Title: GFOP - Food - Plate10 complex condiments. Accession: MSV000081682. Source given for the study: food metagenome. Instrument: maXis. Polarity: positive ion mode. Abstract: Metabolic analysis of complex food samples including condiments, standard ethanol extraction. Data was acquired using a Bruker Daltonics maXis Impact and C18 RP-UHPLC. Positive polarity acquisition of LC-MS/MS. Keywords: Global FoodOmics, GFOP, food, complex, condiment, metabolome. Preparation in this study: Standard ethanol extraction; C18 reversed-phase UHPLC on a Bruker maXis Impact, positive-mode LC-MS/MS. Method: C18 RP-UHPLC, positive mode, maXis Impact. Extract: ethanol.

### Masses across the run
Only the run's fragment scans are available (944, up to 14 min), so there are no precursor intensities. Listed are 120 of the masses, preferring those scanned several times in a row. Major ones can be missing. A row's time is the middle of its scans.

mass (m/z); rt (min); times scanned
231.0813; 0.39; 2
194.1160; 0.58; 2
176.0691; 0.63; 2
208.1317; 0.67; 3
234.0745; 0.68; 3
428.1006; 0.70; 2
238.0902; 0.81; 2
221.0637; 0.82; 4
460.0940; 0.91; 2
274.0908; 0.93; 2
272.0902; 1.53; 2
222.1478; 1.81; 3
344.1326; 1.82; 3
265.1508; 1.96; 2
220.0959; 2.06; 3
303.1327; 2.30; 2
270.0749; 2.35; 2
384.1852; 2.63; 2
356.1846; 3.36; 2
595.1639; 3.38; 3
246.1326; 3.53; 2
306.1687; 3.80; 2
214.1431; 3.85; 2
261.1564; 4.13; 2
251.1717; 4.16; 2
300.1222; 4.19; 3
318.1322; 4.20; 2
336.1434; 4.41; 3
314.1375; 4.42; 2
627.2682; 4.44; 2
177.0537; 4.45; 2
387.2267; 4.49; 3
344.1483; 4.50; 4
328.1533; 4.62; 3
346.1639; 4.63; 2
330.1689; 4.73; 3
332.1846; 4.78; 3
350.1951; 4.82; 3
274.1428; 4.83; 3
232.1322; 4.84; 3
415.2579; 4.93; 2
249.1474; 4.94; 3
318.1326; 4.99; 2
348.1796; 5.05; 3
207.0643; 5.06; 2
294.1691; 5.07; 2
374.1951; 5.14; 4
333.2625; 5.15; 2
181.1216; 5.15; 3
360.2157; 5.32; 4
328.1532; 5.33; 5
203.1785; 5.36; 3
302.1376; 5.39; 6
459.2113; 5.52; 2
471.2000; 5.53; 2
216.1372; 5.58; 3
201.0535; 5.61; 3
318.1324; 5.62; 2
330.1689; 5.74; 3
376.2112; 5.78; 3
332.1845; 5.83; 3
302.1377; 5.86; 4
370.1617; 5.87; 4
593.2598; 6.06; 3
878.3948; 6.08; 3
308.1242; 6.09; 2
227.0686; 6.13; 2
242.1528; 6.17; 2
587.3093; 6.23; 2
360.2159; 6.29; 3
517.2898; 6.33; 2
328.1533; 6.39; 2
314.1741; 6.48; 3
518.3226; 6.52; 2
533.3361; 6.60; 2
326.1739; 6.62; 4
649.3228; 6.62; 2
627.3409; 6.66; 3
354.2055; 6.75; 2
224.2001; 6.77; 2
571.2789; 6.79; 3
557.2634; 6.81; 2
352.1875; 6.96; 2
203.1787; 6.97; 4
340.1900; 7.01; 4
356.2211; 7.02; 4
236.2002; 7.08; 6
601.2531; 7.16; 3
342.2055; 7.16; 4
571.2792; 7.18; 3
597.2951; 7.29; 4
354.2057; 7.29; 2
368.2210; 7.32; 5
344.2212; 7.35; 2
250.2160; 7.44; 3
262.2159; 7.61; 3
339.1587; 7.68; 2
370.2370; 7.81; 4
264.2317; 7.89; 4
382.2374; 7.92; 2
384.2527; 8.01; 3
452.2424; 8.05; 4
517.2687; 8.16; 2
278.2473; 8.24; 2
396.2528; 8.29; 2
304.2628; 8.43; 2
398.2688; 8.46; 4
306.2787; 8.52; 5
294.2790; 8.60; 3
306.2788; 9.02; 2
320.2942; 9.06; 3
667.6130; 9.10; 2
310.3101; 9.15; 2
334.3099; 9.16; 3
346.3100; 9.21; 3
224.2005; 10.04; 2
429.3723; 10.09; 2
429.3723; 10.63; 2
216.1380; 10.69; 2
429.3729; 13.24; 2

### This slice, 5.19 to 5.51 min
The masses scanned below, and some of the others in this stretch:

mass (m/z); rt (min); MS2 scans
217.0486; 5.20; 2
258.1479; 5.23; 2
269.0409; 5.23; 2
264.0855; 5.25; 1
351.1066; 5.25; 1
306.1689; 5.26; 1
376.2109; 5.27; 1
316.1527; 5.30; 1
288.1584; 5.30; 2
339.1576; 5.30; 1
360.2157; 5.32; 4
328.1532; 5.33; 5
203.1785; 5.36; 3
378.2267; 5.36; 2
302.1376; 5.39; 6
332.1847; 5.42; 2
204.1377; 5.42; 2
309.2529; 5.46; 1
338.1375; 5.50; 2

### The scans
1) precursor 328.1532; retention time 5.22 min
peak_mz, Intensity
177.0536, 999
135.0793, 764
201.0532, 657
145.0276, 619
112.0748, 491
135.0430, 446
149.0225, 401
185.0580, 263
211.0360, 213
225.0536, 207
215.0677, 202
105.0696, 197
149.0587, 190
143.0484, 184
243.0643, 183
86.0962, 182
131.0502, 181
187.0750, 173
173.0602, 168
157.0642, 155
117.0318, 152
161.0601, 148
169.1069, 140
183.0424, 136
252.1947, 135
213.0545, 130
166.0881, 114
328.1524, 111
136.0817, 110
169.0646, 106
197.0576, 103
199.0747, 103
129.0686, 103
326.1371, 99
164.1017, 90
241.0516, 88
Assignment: C19H22NO4+; most likely C19H21NO4 as [M+H]+. No structure assigned. Estimated probability 0.82.
Peak assignments:
- 86.0962 C5H12N+
- 105.0696 C8H9+
- 112.0748 C6H10NO+
- 129.0686 C10H9+ (C9H13NO4 lost)
- 135.0793 C9H11O+ (C10H11NO3 lost)
- 143.0484 C10H7O+ (C9H15NO3 lost)
- 145.0276 C9H5O2+ (C10H17NO2 lost)
- 149.0225 C8H5O3+ (C11H17NO lost)
- 149.0587 C9H9O2+ (C10H13NO2 lost)
- 157.0642 C11H9O+ (C8H13NO3 lost)
- 169.0646 C12H9O+ (C7H13NO3 lost)
- 177.0536 C10H9O3+ (C9H13NO lost)
- 183.0424 C12H7O2+ (C7H15NO2 lost)
- 185.0580 C12H9O2+ (C7H13NO2 lost)
- 187.0750 C12H11O2+ (C7H11NO2 lost)
- 199.0747 C13H11O2+ (C6H11NO2 lost)
- 201.0532 C12H9O3+ (C7H13NO lost)
- 213.0545 C13H9O3+ (C6H13NO lost)
- 225.0536 C14H9O3+ (C5H13NO lost)
- 243.0643 C14H11O4+ (C5H11N lost)
- 328.1524 precursor

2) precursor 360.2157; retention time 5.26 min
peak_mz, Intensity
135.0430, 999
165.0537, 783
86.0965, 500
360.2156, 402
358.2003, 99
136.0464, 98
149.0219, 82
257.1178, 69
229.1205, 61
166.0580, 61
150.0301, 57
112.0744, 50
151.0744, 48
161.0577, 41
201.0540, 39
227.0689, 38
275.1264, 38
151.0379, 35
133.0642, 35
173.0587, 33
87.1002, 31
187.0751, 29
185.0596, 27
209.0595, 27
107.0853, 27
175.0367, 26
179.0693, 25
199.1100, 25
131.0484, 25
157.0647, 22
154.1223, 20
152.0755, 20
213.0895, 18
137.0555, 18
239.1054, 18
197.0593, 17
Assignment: The ion is C21H30NO4+. Estimated probability 0.93.
Peak assignments:
- 86.0965 C5H12N+
- 112.0744 C6H10NO+
- 149.0219 C8H5O3+
- 151.0744 C9H11O2+
- 165.0537 C9H9O3+ (C12H21NO lost)
- 229.1205 C15H17O2+ (C6H13NO2 lost)
- 360.2156 precursor

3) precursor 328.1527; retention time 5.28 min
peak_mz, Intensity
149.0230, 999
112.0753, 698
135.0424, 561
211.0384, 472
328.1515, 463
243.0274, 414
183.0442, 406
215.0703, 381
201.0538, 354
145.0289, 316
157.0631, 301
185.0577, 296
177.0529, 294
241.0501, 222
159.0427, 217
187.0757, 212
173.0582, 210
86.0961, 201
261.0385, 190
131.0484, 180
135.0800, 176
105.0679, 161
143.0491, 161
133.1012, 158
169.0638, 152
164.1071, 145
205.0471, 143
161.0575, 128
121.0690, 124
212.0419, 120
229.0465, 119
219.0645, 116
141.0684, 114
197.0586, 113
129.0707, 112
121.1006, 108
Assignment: C19H22NO4+; most likely C19H21NO4 as [M+H]+. No structure assigned. Estimated probability 0.92. Likely class: Benzodioxoles.
Candidates for C19H21NO4 [M+H]+, with the chance of each:
- O=C(C=CC1OC1C=Cc1ccc2c(c1)OCO2)N1CCCCC1 (in silico), p=0.14
- none of these, p=0.86
Peak assignments:
- 86.0961 C5H12N+
- 112.0753 C6H10NO+
- 121.1006 C9H13+
- 131.0484 C9H7O+ (C10H15NO3 lost)
- 133.1012 C10H13+ (C9H9NO4 lost)
- 135.0800 C9H11O+ (C10H11NO3 lost)
- 141.0684 C11H9+ (C8H13NO4 lost)
- 143.0491 C10H7O+ (C9H15NO3 lost)
- 149.0230 C8H5O3+ (C11H17NO lost)
- 157.0631 C11H9O+ (C8H13NO3 lost)
- 159.0427 C10H7O2+ (C9H15NO2 lost)
- 164.1071 C10H14NO+ (C9H8O3 lost)
- 169.0638 C12H9O+ (C7H13NO3 lost)
- 173.0582 C11H9O2+ (C8H13NO2 lost)
- 177.0529 C10H9O3+ (C9H13NO lost)
- 183.0442 C12H7O2+ (C7H15NO2 lost)
- 197.0586 C13H9O2+ (C6H13NO2 lost)
- 201.0538 C12H9O3+ (C7H13NO lost)
- 211.0384 C13H7O3+ (C6H15NO lost)
- 215.0703 C13H11O3+ (C6H11NO lost)
- 219.0645 C12H11O4+ (C7H11N lost)
- 328.1515 precursor

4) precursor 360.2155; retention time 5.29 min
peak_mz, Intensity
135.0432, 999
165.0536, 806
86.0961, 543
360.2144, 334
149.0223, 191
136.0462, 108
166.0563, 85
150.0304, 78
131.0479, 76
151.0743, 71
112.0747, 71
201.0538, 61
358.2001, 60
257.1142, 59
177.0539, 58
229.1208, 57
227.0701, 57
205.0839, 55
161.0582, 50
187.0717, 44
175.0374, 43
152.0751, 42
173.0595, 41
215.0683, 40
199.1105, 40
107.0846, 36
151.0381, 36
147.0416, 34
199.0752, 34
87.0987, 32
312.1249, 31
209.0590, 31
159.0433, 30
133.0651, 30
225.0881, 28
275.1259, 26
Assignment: The ion is C21H30NO4+. Estimated probability 0.93.
Peak assignments:
- 86.0961 C5H12N+
- 112.0747 C6H10NO+
- 131.0479 C9H7O+
- 149.0223 C8H5O3+
- 151.0743 C9H11O2+
- 161.0582 C10H9O2+ (C11H21NO2 lost)
- 165.0536 C9H9O3+ (C12H21NO lost)
- 173.0595 C11H9O2+ (C10H21NO2 lost)
- 175.0374 C10H7O3+ (C11H23NO lost)
- 177.0539 C10H9O3+ (C11H21NO lost)
- 201.0538 C12H9O3+ (C9H21NO lost)
- 205.0839 C12H13O3+ (C9H17NO lost)
- 215.0683 C13H11O3+ (C8H19NO lost)
- 229.1208 C15H17O2+ (C6H13NO2 lost)
- 360.2144 precursor

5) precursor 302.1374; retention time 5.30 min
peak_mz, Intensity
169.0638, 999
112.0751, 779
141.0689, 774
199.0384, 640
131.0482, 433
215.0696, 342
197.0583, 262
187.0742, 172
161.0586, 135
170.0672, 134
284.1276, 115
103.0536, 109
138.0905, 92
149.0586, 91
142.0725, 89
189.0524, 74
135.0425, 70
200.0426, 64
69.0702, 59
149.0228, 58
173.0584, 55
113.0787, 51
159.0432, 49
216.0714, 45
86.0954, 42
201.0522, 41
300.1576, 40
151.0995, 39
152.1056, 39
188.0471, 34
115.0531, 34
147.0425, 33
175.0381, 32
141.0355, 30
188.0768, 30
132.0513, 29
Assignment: Ion formula probably C17H20NO4+. May be an in-source fragment. Estimated probability 0.61.
Peak assignments:
- 69.0702 C5H9+
- 86.0954 C5H12N+
- 103.0536 C8H7+ (C9H13NO4 lost)
- 112.0751 C6H10NO+ (C11H10O3 lost)
- 131.0482 C9H7O+ (C8H13NO3 lost)
- 138.0905 C8H12NO+ (C9H8O3 lost)
- 141.0689 C11H9+ (C6H11NO4 lost)
- 149.0228 C8H5O3+ (C9H15NO lost)
- 149.0586 C9H9O2+ (C8H11NO2 lost)
- 159.0432 C10H7O2+ (C7H13NO2 lost)
- 161.0586 C10H9O2+ (C7H11NO2 lost)
- 169.0638 C12H9O+ (C5H11NO3 lost)
- 173.0584 C11H9O2+ (C6H11NO2 lost)
- 187.0742 C12H11O2+ (C5H9NO2 lost)
- 197.0583 C13H9O2+ (C4H11NO2 lost)
- 199.0384 C12H7O3+ (C5H13NO lost)
- 215.0696 C13H11O3+ (C4H9NO lost)
- 284.1276 C17H18NO3+ (H2O lost)

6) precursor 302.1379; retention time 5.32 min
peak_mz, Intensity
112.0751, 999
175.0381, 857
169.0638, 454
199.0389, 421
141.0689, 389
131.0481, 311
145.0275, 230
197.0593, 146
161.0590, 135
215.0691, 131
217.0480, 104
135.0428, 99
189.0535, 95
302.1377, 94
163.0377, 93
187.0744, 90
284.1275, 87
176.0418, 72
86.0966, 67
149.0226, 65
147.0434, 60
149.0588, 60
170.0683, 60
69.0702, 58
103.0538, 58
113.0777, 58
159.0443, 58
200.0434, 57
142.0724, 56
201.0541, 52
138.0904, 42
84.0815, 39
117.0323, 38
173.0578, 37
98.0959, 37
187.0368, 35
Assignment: Ion formula probably C17H20NO4+. May be an in-source fragment. Estimated probability 0.59.
Peak assignments:
- 69.0702 C5H9+
- 86.0966 C5H12N+
- 103.0538 C8H7+ (C9H13NO4 lost)
- 112.0751 C6H10NO+ (C11H10O3 lost)
- 131.0481 C9H7O+ (C8H13NO3 lost)
- 138.0904 C8H12NO+ (C9H8O3 lost)
- 141.0689 C11H9+ (C6H11NO4 lost)
- 145.0275 C9H5O2+ (C8H15NO2 lost)
- 147.0434 C9H7O2+ (C8H13NO2 lost)
- 149.0226 C8H5O3+ (C9H15NO lost)
- 149.0588 C9H9O2+ (C8H11NO2 lost)
- 161.0590 C10H9O2+ (C7H11NO2 lost)
- 163.0377 C9H7O3+ (C8H13NO lost)
- 169.0638 C12H9O+ (C5H11NO3 lost)
- 175.0381 C10H7O3+ (C7H13NO lost)
- 187.0744 C12H11O2+ (C5H9NO2 lost)
- 189.0535 C11H9O3+ (C6H11NO lost)
- 197.0593 C13H9O2+ (C4H11NO2 lost)
- 199.0389 C12H7O3+ (C5H13NO lost)
- 201.0541 C12H9O3+ (C5H11NO lost)
- 215.0691 C13H11O3+ (C4H9NO lost)
- 217.0480 C12H9O4+ (C5H11N lost)
- 284.1275 C17H18NO3+ (H2O lost)
- 302.1377 precursor

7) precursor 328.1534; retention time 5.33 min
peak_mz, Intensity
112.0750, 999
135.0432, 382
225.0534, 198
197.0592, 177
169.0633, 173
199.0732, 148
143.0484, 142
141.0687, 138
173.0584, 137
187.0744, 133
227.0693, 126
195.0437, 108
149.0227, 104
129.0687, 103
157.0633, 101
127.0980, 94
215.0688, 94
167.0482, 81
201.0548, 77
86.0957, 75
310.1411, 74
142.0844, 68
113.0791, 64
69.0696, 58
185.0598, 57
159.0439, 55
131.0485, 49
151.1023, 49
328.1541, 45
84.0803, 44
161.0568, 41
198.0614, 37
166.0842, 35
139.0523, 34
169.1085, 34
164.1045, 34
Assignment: C19H22NO4+; most likely C19H21NO4 as [M+H]+. No structure assigned. Estimated probability 0.91.
Candidates for C19H21NO4 [M+H]+, with the chance of each:
- O=C(C1OC1C=CC=Cc1ccc2c(c1)OCO2)N1CCCCC1 (in silico), p=0.16
- none of these, p=0.84
Peak assignments:
- 69.0696 C5H9+
- 84.0803 C5H10N+
- 86.0957 C5H12N+
- 112.0750 C6H10NO+
- 129.0687 C10H9+ (C9H13NO4 lost)
- 131.0485 C9H7O+ (C10H15NO3 lost)
- 141.0687 C11H9+ (C8H13NO4 lost)
- 143.0484 C10H7O+ (C9H15NO3 lost)
- 149.0227 C8H5O3+ (C11H17NO lost)
- 157.0633 C11H9O+ (C8H13NO3 lost)
- 159.0439 C10H7O2+ (C9H15NO2 lost)
- 167.0482 C12H7O+ (C7H15NO3 lost)
- 169.0633 C12H9O+ (C7H13NO3 lost)
- 173.0584 C11H9O2+ (C8H13NO2 lost)
- 185.0598 C12H9O2+ (C7H13NO2 lost)
- 187.0744 C12H11O2+ (C7H11NO2 lost)
- 195.0437 C13H7O2+ (C6H15NO2 lost)
- 197.0592 C13H9O2+ (C6H13NO2 lost)
- 201.0548 C12H9O3+ (C7H13NO lost)
- 215.0688 C13H11O3+ (C6H11NO lost)
- 225.0534 C14H9O3+ (C5H13NO lost)
- 227.0693 C14H11O3+ (C5H11NO lost)
- 310.1411 C19H20NO3+ (H2O lost)
- 328.1541 precursor

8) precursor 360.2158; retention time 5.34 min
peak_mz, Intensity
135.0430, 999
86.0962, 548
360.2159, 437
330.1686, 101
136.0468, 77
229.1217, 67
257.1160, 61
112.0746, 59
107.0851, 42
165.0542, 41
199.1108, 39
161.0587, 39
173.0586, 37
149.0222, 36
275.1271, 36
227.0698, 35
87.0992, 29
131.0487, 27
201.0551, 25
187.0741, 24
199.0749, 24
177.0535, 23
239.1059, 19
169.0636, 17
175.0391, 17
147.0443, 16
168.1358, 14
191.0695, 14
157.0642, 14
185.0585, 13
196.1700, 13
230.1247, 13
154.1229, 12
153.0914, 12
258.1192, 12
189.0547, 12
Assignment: The ion is C21H30NO4+. Estimated probability 1.00.
Peak assignments:
- 86.0962 C5H12N+
- 107.0851 C8H11+
- 112.0746 C6H10NO+
- 165.0542 C9H9O3+ (C12H21NO lost)
- 229.1217 C15H17O2+ (C6H13NO2 lost)
- 257.1160 C16H17O3+ (C5H13NO lost)
- 330.1686 C19H24NO4+ (C2H6 lost)
- 360.2159 precursor

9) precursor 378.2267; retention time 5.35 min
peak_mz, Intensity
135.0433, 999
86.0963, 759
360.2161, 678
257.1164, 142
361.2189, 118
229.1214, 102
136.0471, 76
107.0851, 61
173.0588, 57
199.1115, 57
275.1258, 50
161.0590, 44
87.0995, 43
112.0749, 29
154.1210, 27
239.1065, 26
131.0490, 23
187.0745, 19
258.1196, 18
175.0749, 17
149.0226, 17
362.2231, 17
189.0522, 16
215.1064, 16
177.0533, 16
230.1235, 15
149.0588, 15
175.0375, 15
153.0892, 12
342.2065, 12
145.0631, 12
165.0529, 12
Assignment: C21H32NO5+; most likely C21H31NO5 as [M+H]+. No structure assigned. Estimated probability 0.99. Likely class: Benzodioxoles.
Candidates for C21H31NO5 [M+H]+, with the chance of each:
- O=C(CCCCCCC(O)C(O)c1ccc2c(c1)OCO2)N1CCCCC1 (in silico), p=0.19
- none of these, p=0.81
Peak assignments:
- 86.0963 C5H12N+
- 107.0851 C8H11+
- 161.0590 C10H9O2+
- 173.0588 C11H9O2+
- 199.1115 C14H15O+ (C7H17NO4 lost)
- 229.1214 C15H17O2+ (C6H15NO3 lost)
- 275.1258 C16H19O4+ (C5H13NO lost)
- 360.2161 C21H30NO4+ (H2O lost)

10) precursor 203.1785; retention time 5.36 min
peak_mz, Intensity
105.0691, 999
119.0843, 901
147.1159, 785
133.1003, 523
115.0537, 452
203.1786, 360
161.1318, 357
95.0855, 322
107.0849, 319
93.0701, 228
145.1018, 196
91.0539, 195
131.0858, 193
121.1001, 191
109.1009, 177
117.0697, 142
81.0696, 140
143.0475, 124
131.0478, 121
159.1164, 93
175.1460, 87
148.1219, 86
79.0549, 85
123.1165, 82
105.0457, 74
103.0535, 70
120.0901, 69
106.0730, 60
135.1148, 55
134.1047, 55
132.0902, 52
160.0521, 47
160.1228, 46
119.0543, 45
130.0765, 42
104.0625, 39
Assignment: The ion is C15H23+. Estimated probability 1.00.
Peak assignments:
- 81.0696 C6H9+ (C9H14 lost)
- 91.0539 C7H7+ (C8H16 lost)
- 93.0701 C7H9+ (C8H14 lost)
- 95.0855 C7H11+ (C8H12 lost)
- 103.0535 C8H7+ (C7H16 lost)
- 105.0691 C8H9+ (C7H14 lost)
- 107.0849 C8H11+ (C7H12 lost)
- 109.1009 C8H13+ (C7H10 lost)
- 117.0697 C9H9+ (C6H14 lost)
- 119.0843 C9H11+ (C6H12 lost)
- 121.1001 C9H13+ (C6H10 lost)
- 123.1165 C9H15+ (C6H8 lost)
- 131.0858 C10H11+ (C5H12 lost)
- 133.1003 C10H13+ (C5H10 lost)
- 147.1159 C11H15+ (C4H8 lost)
- 159.1164 C12H15+ (C3H8 lost)
- 161.1318 C12H17+ (C3H6 lost)
- 203.1786 precursor

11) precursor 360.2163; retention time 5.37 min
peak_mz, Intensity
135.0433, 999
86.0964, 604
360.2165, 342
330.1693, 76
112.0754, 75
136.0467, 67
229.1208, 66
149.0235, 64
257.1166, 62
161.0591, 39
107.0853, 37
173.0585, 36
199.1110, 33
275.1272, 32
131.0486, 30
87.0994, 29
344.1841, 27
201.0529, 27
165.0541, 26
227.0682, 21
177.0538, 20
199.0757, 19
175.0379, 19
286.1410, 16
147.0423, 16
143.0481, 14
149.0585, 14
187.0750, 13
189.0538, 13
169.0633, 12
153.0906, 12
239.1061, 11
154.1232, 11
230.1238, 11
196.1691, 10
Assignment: Appears at about the same time as scan 9, and the two masses fit one molecule, C21H31NO5, as [M+H]+ there and [M+H-H2O]+ here. That would make the ion C21H30NO4+.
Peak assignments:
- 86.0964 C5H12N+
- 112.0754 C6H10NO+
- 149.0235 C8H5O3+
- 229.1208 C15H17O2+ (C6H13NO2 lost)
- 257.1166 C16H17O3+ (C5H13NO lost)
- 330.1693 C19H24NO4+ (C2H6 lost)
- 360.2165 precursor

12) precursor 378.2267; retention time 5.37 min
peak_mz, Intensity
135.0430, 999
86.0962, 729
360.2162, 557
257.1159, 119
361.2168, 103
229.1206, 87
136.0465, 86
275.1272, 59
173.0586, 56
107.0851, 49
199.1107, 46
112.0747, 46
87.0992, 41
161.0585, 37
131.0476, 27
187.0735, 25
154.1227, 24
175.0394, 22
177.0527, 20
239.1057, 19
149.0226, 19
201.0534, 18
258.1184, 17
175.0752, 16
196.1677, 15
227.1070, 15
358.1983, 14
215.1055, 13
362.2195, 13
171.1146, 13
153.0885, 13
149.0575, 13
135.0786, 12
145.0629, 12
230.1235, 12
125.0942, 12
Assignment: C21H32NO5+; most likely C21H31NO5 as [M+H]+. No structure assigned. Estimated probability 0.99. Likely class: Benzodioxoles.
Candidates for C21H31NO5 [M+H]+, with the chance of each:
- O=C(CCCCCCC(O)C(O)c1ccc2c(c1)OCO2)N1CCCCC1 (in silico), p=0.19
- none of these, p=0.81
Peak assignments:
- 86.0962 C5H12N+
- 107.0851 C8H11+
- 112.0747 C6H10NO+
- 173.0586 C11H9O2+
- 199.1107 C14H15O+ (C7H17NO4 lost)
- 229.1206 C15H17O2+ (C6H15NO3 lost)
- 275.1272 C16H19O4+ (C5H13NO lost)
- 360.2162 C21H30NO4+ (H2O lost)

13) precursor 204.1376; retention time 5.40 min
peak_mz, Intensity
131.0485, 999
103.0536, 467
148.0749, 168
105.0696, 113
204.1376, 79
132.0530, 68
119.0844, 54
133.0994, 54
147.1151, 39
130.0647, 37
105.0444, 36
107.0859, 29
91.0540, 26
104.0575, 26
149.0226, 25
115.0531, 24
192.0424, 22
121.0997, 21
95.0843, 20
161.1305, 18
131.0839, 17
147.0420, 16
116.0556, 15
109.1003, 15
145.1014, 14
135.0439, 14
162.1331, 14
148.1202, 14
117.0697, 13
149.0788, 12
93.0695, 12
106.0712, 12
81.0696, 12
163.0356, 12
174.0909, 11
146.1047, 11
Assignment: C13H18NO+; most likely C13H17NO as [M+H]+. No structure assigned. Estimated probability 0.96. Likely class: Cinnamic acids and derivatives.
Candidates for C13H17NO [M+H]+, with the chance of each:
- CC(C)CNC(=O)C=Cc1ccccc1, p=0.35
- N-butyl-3-phenylprop-2-enamide, CCCCNC(=O)C=Cc1ccccc1, p=0.08
- none of these, p=0.57
Peak assignments:
- 103.0536 C8H7+ (C5H11NO lost)
- 105.0696 C8H9+ (C5H9NO lost)
- 119.0844 C9H11+ (C4H7NO lost)
- 131.0485 C9H7O+ (C4H11N lost)
- 148.0749 C9H10NO+ (C4H8 lost)
- 204.1376 precursor

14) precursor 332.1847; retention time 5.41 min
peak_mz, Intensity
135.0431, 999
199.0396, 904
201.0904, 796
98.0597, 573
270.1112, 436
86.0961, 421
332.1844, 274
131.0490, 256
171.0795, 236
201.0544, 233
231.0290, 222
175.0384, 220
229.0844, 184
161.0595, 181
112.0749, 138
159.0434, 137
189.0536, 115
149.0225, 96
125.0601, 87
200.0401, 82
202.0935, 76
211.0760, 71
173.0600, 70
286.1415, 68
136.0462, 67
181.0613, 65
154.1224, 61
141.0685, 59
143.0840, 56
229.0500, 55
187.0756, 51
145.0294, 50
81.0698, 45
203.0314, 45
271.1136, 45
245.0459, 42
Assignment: The ion is C19H26NO4+. Estimated probability 0.98.
Peak assignments:
- 81.0698 C6H9+
- 86.0961 C5H12N+
- 98.0597 C5H8NO+
- 112.0749 C6H10NO+
- 125.0601 C7H9O2+
- 131.0490 C9H7O+
- 141.0685 C11H9+ (C8H17NO4 lost)
- 143.0840 C11H11+ (C8H15NO4 lost)
- 149.0225 C8H5O3+ (C11H21NO lost)
- 154.1224 C9H16NO+ (C10H10O3 lost)
- 159.0434 C10H7O2+ (C9H19NO2 lost)
- 161.0595 C10H9O2+ (C9H17NO2 lost)
- 171.0795 C12H11O+ (C7H15NO3 lost)
- 175.0384 C10H7O3+ (C9H19NO lost)
- 189.0536 C11H9O3+ (C8H17NO lost)
- 201.0544 C12H9O3+ (C7H17NO lost)
- 201.0904 C13H13O2+ (C6H13NO2 lost)
- 229.0844 C14H13O3+ (C5H13NO lost)
- 270.1112 C16H16NO3+
- 286.1415 C17H20NO3+ (C2H6O lost)
- 332.1844 precursor

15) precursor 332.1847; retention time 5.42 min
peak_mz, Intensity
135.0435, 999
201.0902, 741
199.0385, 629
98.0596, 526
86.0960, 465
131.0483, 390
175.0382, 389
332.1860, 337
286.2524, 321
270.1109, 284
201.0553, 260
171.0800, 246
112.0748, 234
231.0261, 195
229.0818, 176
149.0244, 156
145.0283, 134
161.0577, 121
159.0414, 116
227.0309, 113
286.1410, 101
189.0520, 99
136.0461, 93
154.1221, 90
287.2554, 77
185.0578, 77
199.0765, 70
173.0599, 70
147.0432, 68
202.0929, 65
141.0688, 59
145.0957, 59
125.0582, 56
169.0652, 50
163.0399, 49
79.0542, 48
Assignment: The ion is C19H26NO4+. Estimated probability 0.98.
Peak assignments:
- 79.0542 C6H7+
- 86.0960 C5H12N+
- 98.0596 C5H8NO+
- 112.0748 C6H10NO+
- 125.0582 C7H9O2+
- 131.0483 C9H7O+
- 141.0688 C11H9+ (C8H17NO4 lost)
- 145.0283 C9H5O2+ (C10H21NO2 lost)
- 147.0432 C9H7O2+ (C10H19NO2 lost)
- 154.1221 C9H16NO+ (C10H10O3 lost)
- 171.0800 C12H11O+ (C7H15NO3 lost)
- 175.0382 C10H7O3+ (C9H19NO lost)
- 185.0578 C12H9O2+ (C7H17NO2 lost)
- 201.0902 C13H13O2+ (C6H13NO2 lost)
- 270.1109 C16H16NO3+
- 286.1410 C17H20NO3+ (C2H6O lost)
- 332.1860 precursor

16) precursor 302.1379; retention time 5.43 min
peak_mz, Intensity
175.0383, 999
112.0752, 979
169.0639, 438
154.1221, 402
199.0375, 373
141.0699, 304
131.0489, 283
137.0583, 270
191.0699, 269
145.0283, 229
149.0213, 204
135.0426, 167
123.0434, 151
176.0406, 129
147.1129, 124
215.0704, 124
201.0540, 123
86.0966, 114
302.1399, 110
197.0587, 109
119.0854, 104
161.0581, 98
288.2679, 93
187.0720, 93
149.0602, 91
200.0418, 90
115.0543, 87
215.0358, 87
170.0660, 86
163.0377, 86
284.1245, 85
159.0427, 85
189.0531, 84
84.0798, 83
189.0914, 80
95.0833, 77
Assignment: C17H20NO4+; most likely C17H19NO4 as [M+H]+. No structure assigned. Estimated probability 0.95.
Peak assignments:
- 84.0798 C5H10N+
- 86.0966 C5H12N+
- 112.0752 C6H10NO+ (C11H10O3 lost)
- 115.0543 C9H7+ (C8H13NO4 lost)
- 119.0854 C9H11+ (C8H9NO4 lost)
- 123.0434 C7H7O2+ (C10H13NO2 lost)
- 131.0489 C9H7O+ (C8H13NO3 lost)
- 137.0583 C8H9O2+ (C9H11NO2 lost)
- 141.0699 C11H9+ (C6H11NO4 lost)
- 145.0283 C9H5O2+ (C8H15NO2 lost)
- 154.1221 C9H16NO+ (C8H4O3 lost)
- 159.0427 C10H7O2+ (C7H13NO2 lost)
- 161.0581 C10H9O2+ (C7H11NO2 lost)
- 163.0377 C9H7O3+ (C8H13NO lost)
- 169.0639 C12H9O+ (C5H11NO3 lost)
- 175.0383 C10H7O3+ (C7H13NO lost)
- 189.0531 C11H9O3+ (C6H11NO lost)
- 191.0699 C11H11O3+ (C6H9NO lost)
- 197.0587 C13H9O2+ (C4H11NO2 lost)
- 199.0375 C12H7O3+ (C5H13NO lost)
- 201.0540 C12H9O3+ (C5H11NO lost)
- 215.0704 C13H11O3+ (C4H9NO lost)
- 302.1399 precursor

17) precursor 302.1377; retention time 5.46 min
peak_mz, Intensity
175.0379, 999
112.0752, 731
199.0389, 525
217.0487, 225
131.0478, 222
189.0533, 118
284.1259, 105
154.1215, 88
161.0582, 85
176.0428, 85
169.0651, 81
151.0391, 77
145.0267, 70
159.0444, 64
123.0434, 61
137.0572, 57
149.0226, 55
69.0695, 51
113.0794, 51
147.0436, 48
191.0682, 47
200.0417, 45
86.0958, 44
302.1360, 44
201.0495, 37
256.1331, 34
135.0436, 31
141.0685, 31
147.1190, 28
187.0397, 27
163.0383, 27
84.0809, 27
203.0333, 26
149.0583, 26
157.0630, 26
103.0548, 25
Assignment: The ion is C17H20NO4+. Estimated probability 1.00.
Peak assignments:
- 69.0695 C5H9+
- 86.0958 C5H12N+
- 112.0752 C6H10NO+ (C11H10O3 lost)
- 123.0434 C7H7O2+ (C10H13NO2 lost)
- 131.0478 C9H7O+ (C8H13NO3 lost)
- 145.0267 C9H5O2+ (C8H15NO2 lost)
- 147.0436 C9H7O2+ (C8H13NO2 lost)
- 149.0226 C8H5O3+ (C9H15NO lost)
- 151.0391 C8H7O3+ (C9H13NO lost)
- 154.1215 C9H16NO+ (C8H4O3 lost)
- 161.0582 C10H9O2+ (C7H11NO2 lost)
- 175.0379 C10H7O3+ (C7H13NO lost)
- 189.0533 C11H9O3+ (C6H11NO lost)
- 199.0389 C12H7O3+ (C5H13NO lost)
- 217.0487 C12H9O4+ (C5H11N lost)
- 284.1259 C17H18NO3+ (H2O lost)
- 302.1360 precursor

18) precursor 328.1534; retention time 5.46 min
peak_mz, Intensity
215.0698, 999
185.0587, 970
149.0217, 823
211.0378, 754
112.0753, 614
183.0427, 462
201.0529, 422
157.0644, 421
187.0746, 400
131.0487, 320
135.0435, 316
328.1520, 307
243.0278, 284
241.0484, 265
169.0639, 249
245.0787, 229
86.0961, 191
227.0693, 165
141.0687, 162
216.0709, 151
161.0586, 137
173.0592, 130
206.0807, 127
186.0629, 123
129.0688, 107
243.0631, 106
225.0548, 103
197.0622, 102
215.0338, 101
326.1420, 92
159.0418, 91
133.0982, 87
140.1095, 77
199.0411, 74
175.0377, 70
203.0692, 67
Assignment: C19H22NO4+; most likely C19H21NO4 as [M+H]+. No structure assigned. Estimated probability 0.94. Likely class: Benzodioxoles.
Candidates for C19H21NO4 [M+H]+, with the chance of each:
- O=C(C=CC1OC1C=Cc1ccc2c(c1)OCO2)N1CCCCC1 (in silico), p=0.14
- none of these, p=0.86
Peak assignments:
- 86.0961 C5H12N+
- 112.0753 C6H10NO+
- 129.0688 C10H9+ (C9H13NO4 lost)
- 131.0487 C9H7O+ (C10H15NO3 lost)
- 141.0687 C11H9+ (C8H13NO4 lost)
- 149.0217 C8H5O3+ (C11H17NO lost)
- 157.0644 C11H9O+ (C8H13NO3 lost)
- 161.0586 C10H9O2+ (C9H13NO2 lost)
- 169.0639 C12H9O+ (C7H13NO3 lost)
- 173.0592 C11H9O2+ (C8H13NO2 lost)
- 175.0377 C10H7O3+ (C9H15NO lost)
- 183.0427 C12H7O2+ (C7H15NO2 lost)
- 185.0587 C12H9O2+ (C7H13NO2 lost)
- 187.0746 C12H11O2+ (C7H11NO2 lost)
- 201.0529 C12H9O3+ (C7H13NO lost)
- 203.0692 C12H11O3+ (C7H11NO lost)
- 206.0807 C11H12NO3+ (C8H10O lost)
- 211.0378 C13H7O3+ (C6H15NO lost)
- 215.0338 C12H7O4+ (C7H15N lost)
- 215.0698 C13H11O3+ (C6H11NO lost)
- 225.0548 C14H9O3+ (C5H13NO lost)
- 227.0693 C14H11O3+ (C5H11NO lost)
- 241.0484 C14H9O4+ (C5H13N lost)
- 243.0631 C14H11O4+ (C5H11N lost)
- 245.0787 C14H13O4+ (C5H9N lost)
- 328.1520 precursor

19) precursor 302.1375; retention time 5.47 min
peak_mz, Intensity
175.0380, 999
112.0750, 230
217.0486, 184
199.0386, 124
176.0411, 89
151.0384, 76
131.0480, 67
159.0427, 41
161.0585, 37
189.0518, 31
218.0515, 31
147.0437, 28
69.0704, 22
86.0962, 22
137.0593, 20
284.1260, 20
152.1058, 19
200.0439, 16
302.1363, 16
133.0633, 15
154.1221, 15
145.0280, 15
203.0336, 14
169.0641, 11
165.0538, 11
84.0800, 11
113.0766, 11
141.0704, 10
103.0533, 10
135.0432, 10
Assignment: The ion is C17H20NO4+. Estimated probability 1.00.
Peak assignments:
- 112.0750 C6H10NO+ (C11H10O3 lost)
- 131.0480 C9H7O+ (C8H13NO3 lost)
- 151.0384 C8H7O3+ (C9H13NO lost)
- 159.0427 C10H7O2+ (C7H13NO2 lost)
- 175.0380 C10H7O3+ (C7H13NO lost)
- 199.0386 C12H7O3+ (C5H13NO lost)
- 217.0486 C12H9O4+ (C5H11N lost)
- 302.1363 precursor

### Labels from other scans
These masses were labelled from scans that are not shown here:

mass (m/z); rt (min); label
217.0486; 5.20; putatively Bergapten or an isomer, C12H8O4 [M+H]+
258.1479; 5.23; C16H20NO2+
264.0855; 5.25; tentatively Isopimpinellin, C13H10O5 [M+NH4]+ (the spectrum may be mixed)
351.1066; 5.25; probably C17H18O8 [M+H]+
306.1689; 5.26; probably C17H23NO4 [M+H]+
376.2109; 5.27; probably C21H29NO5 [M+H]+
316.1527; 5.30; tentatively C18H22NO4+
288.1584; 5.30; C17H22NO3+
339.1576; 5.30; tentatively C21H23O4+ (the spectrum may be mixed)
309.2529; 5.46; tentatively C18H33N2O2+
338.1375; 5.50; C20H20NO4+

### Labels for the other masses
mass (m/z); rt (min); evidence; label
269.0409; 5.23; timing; probably [M+Na]+ of the molecule that gives 264.0855 (tentatively Isopimpinellin)
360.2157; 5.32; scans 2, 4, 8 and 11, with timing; probably [M+H-H2O]+ of the molecule that gives 378.2267 (C21H31NO5)
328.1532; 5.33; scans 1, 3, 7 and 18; probably C19H21NO4 [M+H]+
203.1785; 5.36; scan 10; C15H23+
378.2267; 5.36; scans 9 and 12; probably C21H31NO5 [M+H]+
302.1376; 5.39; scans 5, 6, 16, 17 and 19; probably C17H19NO4 [M+H]+
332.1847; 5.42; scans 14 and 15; C19H26NO4+
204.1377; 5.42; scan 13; probably C13H17NO [M+H]+

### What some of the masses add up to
- At 5.25 min, 2 masses probably come from one molecule, tentatively Isopimpinellin (C13H10O5): 264.0855 [M+NH4]+ and 269.0409 [M+Na]+.
- At 5.36 min, 2 masses probably come from one molecule, C21H31NO5: 378.2267 [M+H]+ and 360.2157 [M+H-H2O]+.